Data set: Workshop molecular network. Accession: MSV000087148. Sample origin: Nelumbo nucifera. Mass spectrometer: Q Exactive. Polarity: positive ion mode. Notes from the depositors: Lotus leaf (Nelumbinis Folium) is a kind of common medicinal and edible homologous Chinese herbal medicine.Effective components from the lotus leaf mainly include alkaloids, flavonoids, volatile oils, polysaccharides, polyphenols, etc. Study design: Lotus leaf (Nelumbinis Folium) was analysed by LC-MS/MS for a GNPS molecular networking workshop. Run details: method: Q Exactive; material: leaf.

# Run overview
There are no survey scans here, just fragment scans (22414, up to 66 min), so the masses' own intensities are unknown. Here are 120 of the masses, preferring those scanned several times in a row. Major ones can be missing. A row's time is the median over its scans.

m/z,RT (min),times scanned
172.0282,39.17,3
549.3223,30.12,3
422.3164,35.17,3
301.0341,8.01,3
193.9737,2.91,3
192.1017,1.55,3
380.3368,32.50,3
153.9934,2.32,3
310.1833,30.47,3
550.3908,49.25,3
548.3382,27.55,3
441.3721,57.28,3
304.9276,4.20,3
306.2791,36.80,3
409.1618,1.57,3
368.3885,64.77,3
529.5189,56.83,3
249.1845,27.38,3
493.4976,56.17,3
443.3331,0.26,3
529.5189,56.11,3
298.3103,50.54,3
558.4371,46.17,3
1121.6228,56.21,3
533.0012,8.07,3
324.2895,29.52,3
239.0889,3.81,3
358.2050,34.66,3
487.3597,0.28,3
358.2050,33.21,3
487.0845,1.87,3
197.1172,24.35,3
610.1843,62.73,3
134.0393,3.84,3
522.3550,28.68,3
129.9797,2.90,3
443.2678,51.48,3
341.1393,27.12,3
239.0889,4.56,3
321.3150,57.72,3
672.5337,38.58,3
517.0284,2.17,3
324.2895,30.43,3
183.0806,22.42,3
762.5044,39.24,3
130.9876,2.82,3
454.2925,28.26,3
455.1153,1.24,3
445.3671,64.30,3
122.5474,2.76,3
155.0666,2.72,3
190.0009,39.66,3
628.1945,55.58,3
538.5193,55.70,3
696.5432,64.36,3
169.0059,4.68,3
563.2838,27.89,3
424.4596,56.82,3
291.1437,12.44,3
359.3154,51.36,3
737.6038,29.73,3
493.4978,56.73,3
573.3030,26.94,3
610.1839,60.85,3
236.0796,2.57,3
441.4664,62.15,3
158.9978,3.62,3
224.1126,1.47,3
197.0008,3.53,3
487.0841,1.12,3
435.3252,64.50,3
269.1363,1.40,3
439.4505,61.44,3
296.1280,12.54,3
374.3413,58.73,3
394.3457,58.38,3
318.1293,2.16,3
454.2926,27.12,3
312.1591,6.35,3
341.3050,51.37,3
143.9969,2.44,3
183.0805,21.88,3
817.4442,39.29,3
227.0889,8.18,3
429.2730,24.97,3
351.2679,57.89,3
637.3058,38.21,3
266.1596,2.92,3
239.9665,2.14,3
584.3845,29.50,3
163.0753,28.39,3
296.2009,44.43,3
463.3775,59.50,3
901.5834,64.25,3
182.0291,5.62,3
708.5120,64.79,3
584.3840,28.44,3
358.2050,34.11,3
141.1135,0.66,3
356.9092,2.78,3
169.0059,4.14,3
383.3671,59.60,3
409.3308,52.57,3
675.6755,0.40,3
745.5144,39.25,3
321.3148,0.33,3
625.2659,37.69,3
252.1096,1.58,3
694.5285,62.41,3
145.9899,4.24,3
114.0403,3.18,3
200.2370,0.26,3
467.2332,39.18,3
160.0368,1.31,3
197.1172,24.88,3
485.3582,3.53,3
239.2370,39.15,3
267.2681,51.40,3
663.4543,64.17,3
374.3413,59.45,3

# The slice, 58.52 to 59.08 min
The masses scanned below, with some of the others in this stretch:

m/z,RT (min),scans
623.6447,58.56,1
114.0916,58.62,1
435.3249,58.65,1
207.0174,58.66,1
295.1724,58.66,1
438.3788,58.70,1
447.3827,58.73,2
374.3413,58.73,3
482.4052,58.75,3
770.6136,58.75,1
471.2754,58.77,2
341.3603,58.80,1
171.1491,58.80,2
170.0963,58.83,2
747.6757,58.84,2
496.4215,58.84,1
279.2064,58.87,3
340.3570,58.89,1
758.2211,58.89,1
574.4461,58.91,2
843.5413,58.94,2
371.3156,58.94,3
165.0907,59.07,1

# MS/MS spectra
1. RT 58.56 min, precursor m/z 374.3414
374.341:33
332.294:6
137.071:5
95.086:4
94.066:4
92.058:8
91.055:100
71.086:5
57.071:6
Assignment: The ion is C25H44NO+. Confidence 1.00.
Peak formulas, by exact mass:
374.341 = precursor
91.055 = C7H7+
71.086 = C5H11+
57.071 = C4H9+

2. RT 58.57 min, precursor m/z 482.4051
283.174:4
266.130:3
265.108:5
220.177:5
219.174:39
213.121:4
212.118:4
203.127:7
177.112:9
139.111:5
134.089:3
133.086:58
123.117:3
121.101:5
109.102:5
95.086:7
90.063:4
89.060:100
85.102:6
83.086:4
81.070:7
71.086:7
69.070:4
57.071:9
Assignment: C25H56NO7+; most likely C25H52O7 as [M+NH4]+. No structure assigned. Confidence 0.87.
Peak formulas, by exact mass:
219.174 = C15H23O+
203.127 = C10H19O4+
139.111 = C9H15O+
121.101 = C9H13+
109.102 = C8H13+
95.086 = C7H11+
85.102 = C6H13+
81.070 = C6H9+
71.086 = C5H11+
57.071 = C4H9+
Structure candidates for C25H52O7 [M+NH4]+, most likely first:
CCCCCCCCCCCCCOCCOCCOCCOCCOCCOCCO, p=0.21
CCCCCCCCCCCC(C)OCCOCCOCCOCCOCCOCCO (in silico), p=0.12
CC(C)CCCCCCCCCCOCCOCCOCCOCCOCCOCCO, p=0.03
not listed, p=0.64

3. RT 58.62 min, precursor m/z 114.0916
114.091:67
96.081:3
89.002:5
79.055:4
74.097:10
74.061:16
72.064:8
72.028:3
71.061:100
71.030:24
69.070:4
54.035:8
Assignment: C6H12NO+; most likely C6H11NO as [M+H]+. No structure assigned. Some main peaks are unassigned, so the spectrum may be mixed.

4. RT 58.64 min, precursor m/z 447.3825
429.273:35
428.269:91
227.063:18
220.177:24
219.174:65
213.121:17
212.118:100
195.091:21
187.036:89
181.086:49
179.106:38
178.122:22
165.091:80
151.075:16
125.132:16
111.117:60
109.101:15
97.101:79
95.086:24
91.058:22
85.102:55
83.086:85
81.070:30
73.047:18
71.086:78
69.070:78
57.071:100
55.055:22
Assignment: C29H51O3+; most likely C29H50O3 as [M+H]+. No structure assigned. Confidence 0.78.
Peak formulas, by exact mass:
219.174 = C15H23O+
181.086 = C10H13O3+
179.106 = C11H15O2+
165.091 = C10H13O2+
151.075 = C9H11O2+
125.132 = C9H17+
111.117 = C8H15+
109.101 = C8H13+
97.101 = C7H13+
95.086 = C7H11+
85.102 = C6H13+
83.086 = C6H11+
81.070 = C6H9+
71.086 = C5H11+
69.070 = C5H9+
57.071 = C4H9+
55.055 = C4H7+
Structure candidates for C29H50O3 [M+H]+, most likely first:
Tocopherylquinone, CC1=C(C)C(=O)C(CCC(C)(O)CCCC(C)CCCC(C)CCCC(C)C)=C(C)C1=O, p=0.06
Cc1c(O)c(C)c2c(c1CO)OC(C)(CCCC(C)CCCC(C)CCCC(C)C)CC2, p=0.06
CC1=C(C)C2=C(CCC(C)(CCCC(C)CCCC(C)CCCC(C)C)O2)C(C)(O)C1=O, p=0.03
not listed, p=0.85

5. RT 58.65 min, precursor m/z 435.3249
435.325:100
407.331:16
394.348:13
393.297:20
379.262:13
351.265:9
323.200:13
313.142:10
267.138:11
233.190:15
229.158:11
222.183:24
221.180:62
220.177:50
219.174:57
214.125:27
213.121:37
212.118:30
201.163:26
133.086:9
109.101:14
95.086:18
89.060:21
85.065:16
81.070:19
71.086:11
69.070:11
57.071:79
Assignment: Precursor loses CO to 407.331, C4H8 to 379.262. Fragments with one fitting formula: 133.086 C6H13O3+, 109.101 C8H13+, 95.086 C7H11+, 89.060 C4H9O2+, 85.065 C5H9O+, 81.070 C6H9+, 71.086 C5H11+.

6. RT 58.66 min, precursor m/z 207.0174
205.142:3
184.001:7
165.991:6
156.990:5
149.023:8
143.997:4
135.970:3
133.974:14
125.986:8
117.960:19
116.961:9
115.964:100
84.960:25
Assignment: Reads as inorganic or metal-containing ion. Confidence 0.80.

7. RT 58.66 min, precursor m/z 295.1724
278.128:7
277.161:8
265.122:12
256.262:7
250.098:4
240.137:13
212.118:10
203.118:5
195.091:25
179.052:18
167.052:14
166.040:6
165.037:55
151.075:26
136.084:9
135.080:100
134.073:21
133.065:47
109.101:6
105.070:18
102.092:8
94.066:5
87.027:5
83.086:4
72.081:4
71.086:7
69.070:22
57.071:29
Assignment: Tentative formulas, best first: C17H27O2S+, score 0.45. Fragments with one fitting formula: 135.080 C9H11O+, 109.101 C8H13+, 105.070 C8H9+, 71.086 C5H11+, 69.070 C5H9+.

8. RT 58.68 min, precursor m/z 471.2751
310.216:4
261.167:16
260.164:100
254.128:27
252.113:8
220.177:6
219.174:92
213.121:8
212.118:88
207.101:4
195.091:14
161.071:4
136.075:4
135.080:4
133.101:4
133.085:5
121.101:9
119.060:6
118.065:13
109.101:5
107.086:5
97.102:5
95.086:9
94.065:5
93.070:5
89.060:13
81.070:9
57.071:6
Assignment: Fragments with one fitting formula: 121.101 C9H13+, 119.060 C7H7N2+, 118.065 C8H8N+, 109.101 C8H13+, 95.086 C7H11+, 94.065 C6H8N+, 93.070 C7H9+, 89.060 C4H9O2+, 81.070 C6H9+.

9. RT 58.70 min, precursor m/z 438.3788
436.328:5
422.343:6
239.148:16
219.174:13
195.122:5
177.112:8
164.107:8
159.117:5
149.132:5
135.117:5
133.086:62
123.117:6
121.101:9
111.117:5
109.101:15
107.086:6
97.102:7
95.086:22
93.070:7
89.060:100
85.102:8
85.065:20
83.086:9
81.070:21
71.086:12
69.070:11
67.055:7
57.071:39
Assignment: C23H52NO6+; most likely C23H48O6 as [M+NH4]+. No structure assigned. A better scan would help confirm this. Confidence 0.89.
Peak formulas, by exact mass:
239.148 = C10H23O6+
164.107 = C10H14NO+
159.117 = C12H15+
149.132 = C11H17+
135.117 = C10H15+
123.117 = C9H15+
121.101 = C9H13+
111.117 = C8H15+
109.101 = C8H13+
107.086 = C8H11+
97.102 = C7H13+
95.086 = C7H11+
93.070 = C7H9+
85.102 = C6H13+
85.065 = C5H9O+
83.086 = C6H11+
81.070 = C6H9+
71.086 = C5H11+
69.070 = C5H9+
67.055 = C5H7+
57.071 = C4H9+
Structure candidates for C23H48O6 [M+NH4]+, most likely first:
2-[2-[2-[2-(2-tridecoxyethoxy)ethoxy]ethoxy]ethoxy]ethanol, CCCCCCCCCCCCCOCCOCCOCCOCCOCCO, p=0.23
not listed, p=0.77

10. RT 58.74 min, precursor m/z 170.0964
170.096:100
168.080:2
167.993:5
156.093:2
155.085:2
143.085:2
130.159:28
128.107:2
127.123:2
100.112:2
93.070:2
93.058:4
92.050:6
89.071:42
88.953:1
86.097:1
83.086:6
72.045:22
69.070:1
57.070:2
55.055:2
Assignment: The ion is C12H12N+.

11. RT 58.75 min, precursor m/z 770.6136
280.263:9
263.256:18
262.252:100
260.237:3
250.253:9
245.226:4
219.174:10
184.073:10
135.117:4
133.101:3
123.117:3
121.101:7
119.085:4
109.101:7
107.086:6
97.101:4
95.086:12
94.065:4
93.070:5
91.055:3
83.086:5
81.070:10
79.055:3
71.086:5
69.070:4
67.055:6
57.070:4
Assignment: C44H84NO9+; most likely C44H83NO9 as [M+H]+. No structure assigned. Confidence 0.84.
Peak formulas, by exact mass:
280.263 = C18H34NO+
262.252 = C18H32N+
250.253 = C17H32N+
219.174 = C15H23O+
121.101 = C9H13+
119.085 = C9H11+
109.101 = C8H13+
107.086 = C8H11+
97.101 = C7H13+
95.086 = C7H11+
93.070 = C7H9+
83.086 = C6H11+
81.070 = C6H9+
71.086 = C5H11+
69.070 = C5H9+
67.055 = C5H7+
57.070 = C4H9+

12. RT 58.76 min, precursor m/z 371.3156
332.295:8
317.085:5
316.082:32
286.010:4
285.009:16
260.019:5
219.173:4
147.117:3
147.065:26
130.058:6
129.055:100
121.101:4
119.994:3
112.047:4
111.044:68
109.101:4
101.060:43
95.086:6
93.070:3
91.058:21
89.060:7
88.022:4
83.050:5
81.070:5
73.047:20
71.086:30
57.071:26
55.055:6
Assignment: The ion is C22H43O4+. Confidence 1.00.
Peak formulas, by exact mass:
147.065 = C6H11O4+
129.055 = C6H9O3+
111.044 = C6H7O2+
109.101 = C8H13+
101.060 = C5H9O2+
95.086 = C7H11+
83.050 = C5H7O+
81.070 = C6H9+
71.086 = C5H11+
57.071 = C4H9+
55.055 = C4H7+

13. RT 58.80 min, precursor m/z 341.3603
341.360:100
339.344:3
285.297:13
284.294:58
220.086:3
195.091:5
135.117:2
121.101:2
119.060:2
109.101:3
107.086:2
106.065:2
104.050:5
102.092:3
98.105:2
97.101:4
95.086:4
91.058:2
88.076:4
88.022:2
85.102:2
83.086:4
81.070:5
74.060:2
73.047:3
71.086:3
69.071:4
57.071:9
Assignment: Fragments with one fitting formula: 109.101 C8H13+, 104.050 C7H6N+, 97.101 C7H13+, 95.086 C7H11+, 88.076 C4H10NO+, 83.086 C6H11+, 81.070 C6H9+.

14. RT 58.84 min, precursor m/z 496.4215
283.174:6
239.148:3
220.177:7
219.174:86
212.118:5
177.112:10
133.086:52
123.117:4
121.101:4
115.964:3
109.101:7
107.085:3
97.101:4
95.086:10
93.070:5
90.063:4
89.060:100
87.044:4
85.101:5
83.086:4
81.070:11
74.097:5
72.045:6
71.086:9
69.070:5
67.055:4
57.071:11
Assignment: Fragments with one fitting formula: 133.086 C6H13O3+, 109.101 C8H13+, 95.086 C7H11+, 89.060 C4H9O2+, 85.101 C6H13+, 81.070 C6H9+, 74.097 C4H12N+, 72.045 C3H6NO+, 69.070 C5H9+.

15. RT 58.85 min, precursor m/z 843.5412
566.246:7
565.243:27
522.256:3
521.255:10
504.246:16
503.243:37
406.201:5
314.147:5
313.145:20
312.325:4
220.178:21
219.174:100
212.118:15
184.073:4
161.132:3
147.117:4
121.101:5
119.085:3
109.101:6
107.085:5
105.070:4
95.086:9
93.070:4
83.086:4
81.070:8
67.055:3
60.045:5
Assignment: Fragments with one fitting formula: 109.101 C8H13+, 107.085 C8H11+, 95.086 C7H11+, 81.070 C6H9+, 60.045 C2H6NO+.

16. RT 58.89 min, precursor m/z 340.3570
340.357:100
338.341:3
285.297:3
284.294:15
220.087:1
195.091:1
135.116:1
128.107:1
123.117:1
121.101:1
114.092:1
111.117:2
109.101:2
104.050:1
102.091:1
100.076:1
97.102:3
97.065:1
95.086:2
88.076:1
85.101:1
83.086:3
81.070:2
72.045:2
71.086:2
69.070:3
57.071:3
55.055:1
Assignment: C22H46NO+; most likely C22H45NO as [M+H]+. No structure assigned. Confidence 0.91.
Peak formulas, by exact mass:
340.357 = precursor
284.294 = C18H38NO+ (C4H8 lost)
135.116 = C10H15+
128.107 = C7H14NO+
123.117 = C9H15+
121.101 = C9H13+
114.092 = C6H12NO+
111.117 = C8H15+
109.101 = C8H13+
102.091 = C5H12NO+
100.076 = C5H10NO+
97.102 = C7H13+
97.065 = C6H9O+
95.086 = C7H11+
88.076 = C4H10NO+
85.101 = C6H13+
83.086 = C6H11+
81.070 = C6H9+
72.045 = C3H6NO+
71.086 = C5H11+
69.070 = C5H9+
57.071 = C4H9+
55.055 = C4H7+

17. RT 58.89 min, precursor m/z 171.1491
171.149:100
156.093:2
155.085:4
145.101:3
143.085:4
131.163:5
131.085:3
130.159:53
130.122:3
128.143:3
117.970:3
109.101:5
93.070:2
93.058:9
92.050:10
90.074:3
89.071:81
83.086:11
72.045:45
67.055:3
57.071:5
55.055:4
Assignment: [M+H]+ of C9H18N2O; best candidate, uncertain: 3-Cyclohexyl-1,1-dimethylurea, CN(C)C(=O)NC1CCCCC1. Confidence 0.51.
Peak formulas, by exact mass:
171.149 = precursor
109.101 = C8H13+ (CH6N2O lost)
93.058 = C6H7N+•
92.050 = C6H6N+
89.071 = C3H9N2O+ (C6H10 lost)
83.086 = C6H11+ (C3H8N2O lost)
72.045 = C3H6NO+ (C6H13N lost)
57.071 = C4H9+
55.055 = C4H7+
Structure candidates for C9H18N2O [M+H]+, most likely first:
3-Cyclohexyl-1,1-dimethylurea, CN(C)C(=O)NC1CCCCC1, p=0.51
not listed, p=0.49

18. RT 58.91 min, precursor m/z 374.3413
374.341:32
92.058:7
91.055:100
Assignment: The ion is C25H44NO+. Confidence 1.00.
Peak formulas, by exact mass:
374.341 = precursor
91.055 = C7H7+

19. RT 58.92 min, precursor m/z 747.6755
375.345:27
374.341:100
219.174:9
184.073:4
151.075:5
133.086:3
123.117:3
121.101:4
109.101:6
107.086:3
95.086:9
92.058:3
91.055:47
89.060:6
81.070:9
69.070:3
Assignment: Best ion formula, uncertain: C50H87N2O2+. Another ion of the same compound would help confirm this.

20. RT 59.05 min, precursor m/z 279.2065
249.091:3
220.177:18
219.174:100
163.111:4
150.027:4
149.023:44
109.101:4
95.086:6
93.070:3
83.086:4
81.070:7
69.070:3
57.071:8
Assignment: Best ion formula, uncertain: C16H27N2O2+. Confidence 0.68.
Peak formulas, by exact mass:
219.174 = C15H23O+ (CH4N2O lost)
95.086 = C7H11+
81.070 = C6H9+
57.071 = C4H9+
Structure candidates for C16H26N2O2 [M+H]+, most likely first:
(3,5-ditert-butyl-4-hydroxyphenyl)methylurea, CC(C)(C)c1cc(CNC(N)=O)cc(C(C)(C)C)c1O, p=0.13
CN(Cc1cc(C(C)(C)C)c(O)c(C(C)(C)C)c1)N=O (in silico), p=0.09
not listed, p=0.78

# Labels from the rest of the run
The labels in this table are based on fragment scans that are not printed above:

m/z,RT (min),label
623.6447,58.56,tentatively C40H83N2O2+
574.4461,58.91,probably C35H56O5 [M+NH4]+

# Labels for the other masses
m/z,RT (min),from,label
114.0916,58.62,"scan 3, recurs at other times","probably C6H11NO [M+H]+ (the spectrum may be mixed) (perhaps background, or a peak's tail)"
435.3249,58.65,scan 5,unlabelled
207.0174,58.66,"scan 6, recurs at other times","probably an inorganic or metal-containing ion (perhaps background, or a peak's tail)"
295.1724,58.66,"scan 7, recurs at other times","unlabelled (perhaps background, or a peak's tail)"
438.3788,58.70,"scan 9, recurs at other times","probably C23H48O6 [M+NH4]+ (perhaps background, or a peak's tail)"
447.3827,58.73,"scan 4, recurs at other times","probably C29H50O3 [M+H]+ (perhaps background, or a peak's tail)"
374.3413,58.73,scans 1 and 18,C25H44NO+
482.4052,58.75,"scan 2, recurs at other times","probably C25H52O7 [M+NH4]+ (perhaps background, or a peak's tail)"
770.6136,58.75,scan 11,probably C44H83NO9 [M+H]+
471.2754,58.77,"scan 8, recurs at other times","unlabelled (perhaps background, or a peak's tail)"
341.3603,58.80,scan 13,unlabelled
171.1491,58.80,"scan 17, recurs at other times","tentatively 3-Cyclohexyl-1,1-dimethylurea, C9H18N2O [M+H]+ (perhaps background, or a peak's tail)"
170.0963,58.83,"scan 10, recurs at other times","probably C12H12N+ (perhaps background, or a peak's tail)"
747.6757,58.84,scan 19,tentatively C50H87N2O2+
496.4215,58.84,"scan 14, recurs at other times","unlabelled (perhaps background, or a peak's tail)"
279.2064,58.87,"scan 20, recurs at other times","tentatively C16H27N2O2+ (perhaps background, or a peak's tail)"
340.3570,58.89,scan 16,probably C22H45NO [M+H]+
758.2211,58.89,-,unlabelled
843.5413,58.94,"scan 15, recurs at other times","unlabelled (perhaps background, or a peak's tail)"
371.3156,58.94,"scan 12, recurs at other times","C22H43O4+ (perhaps background, or a peak's tail)"
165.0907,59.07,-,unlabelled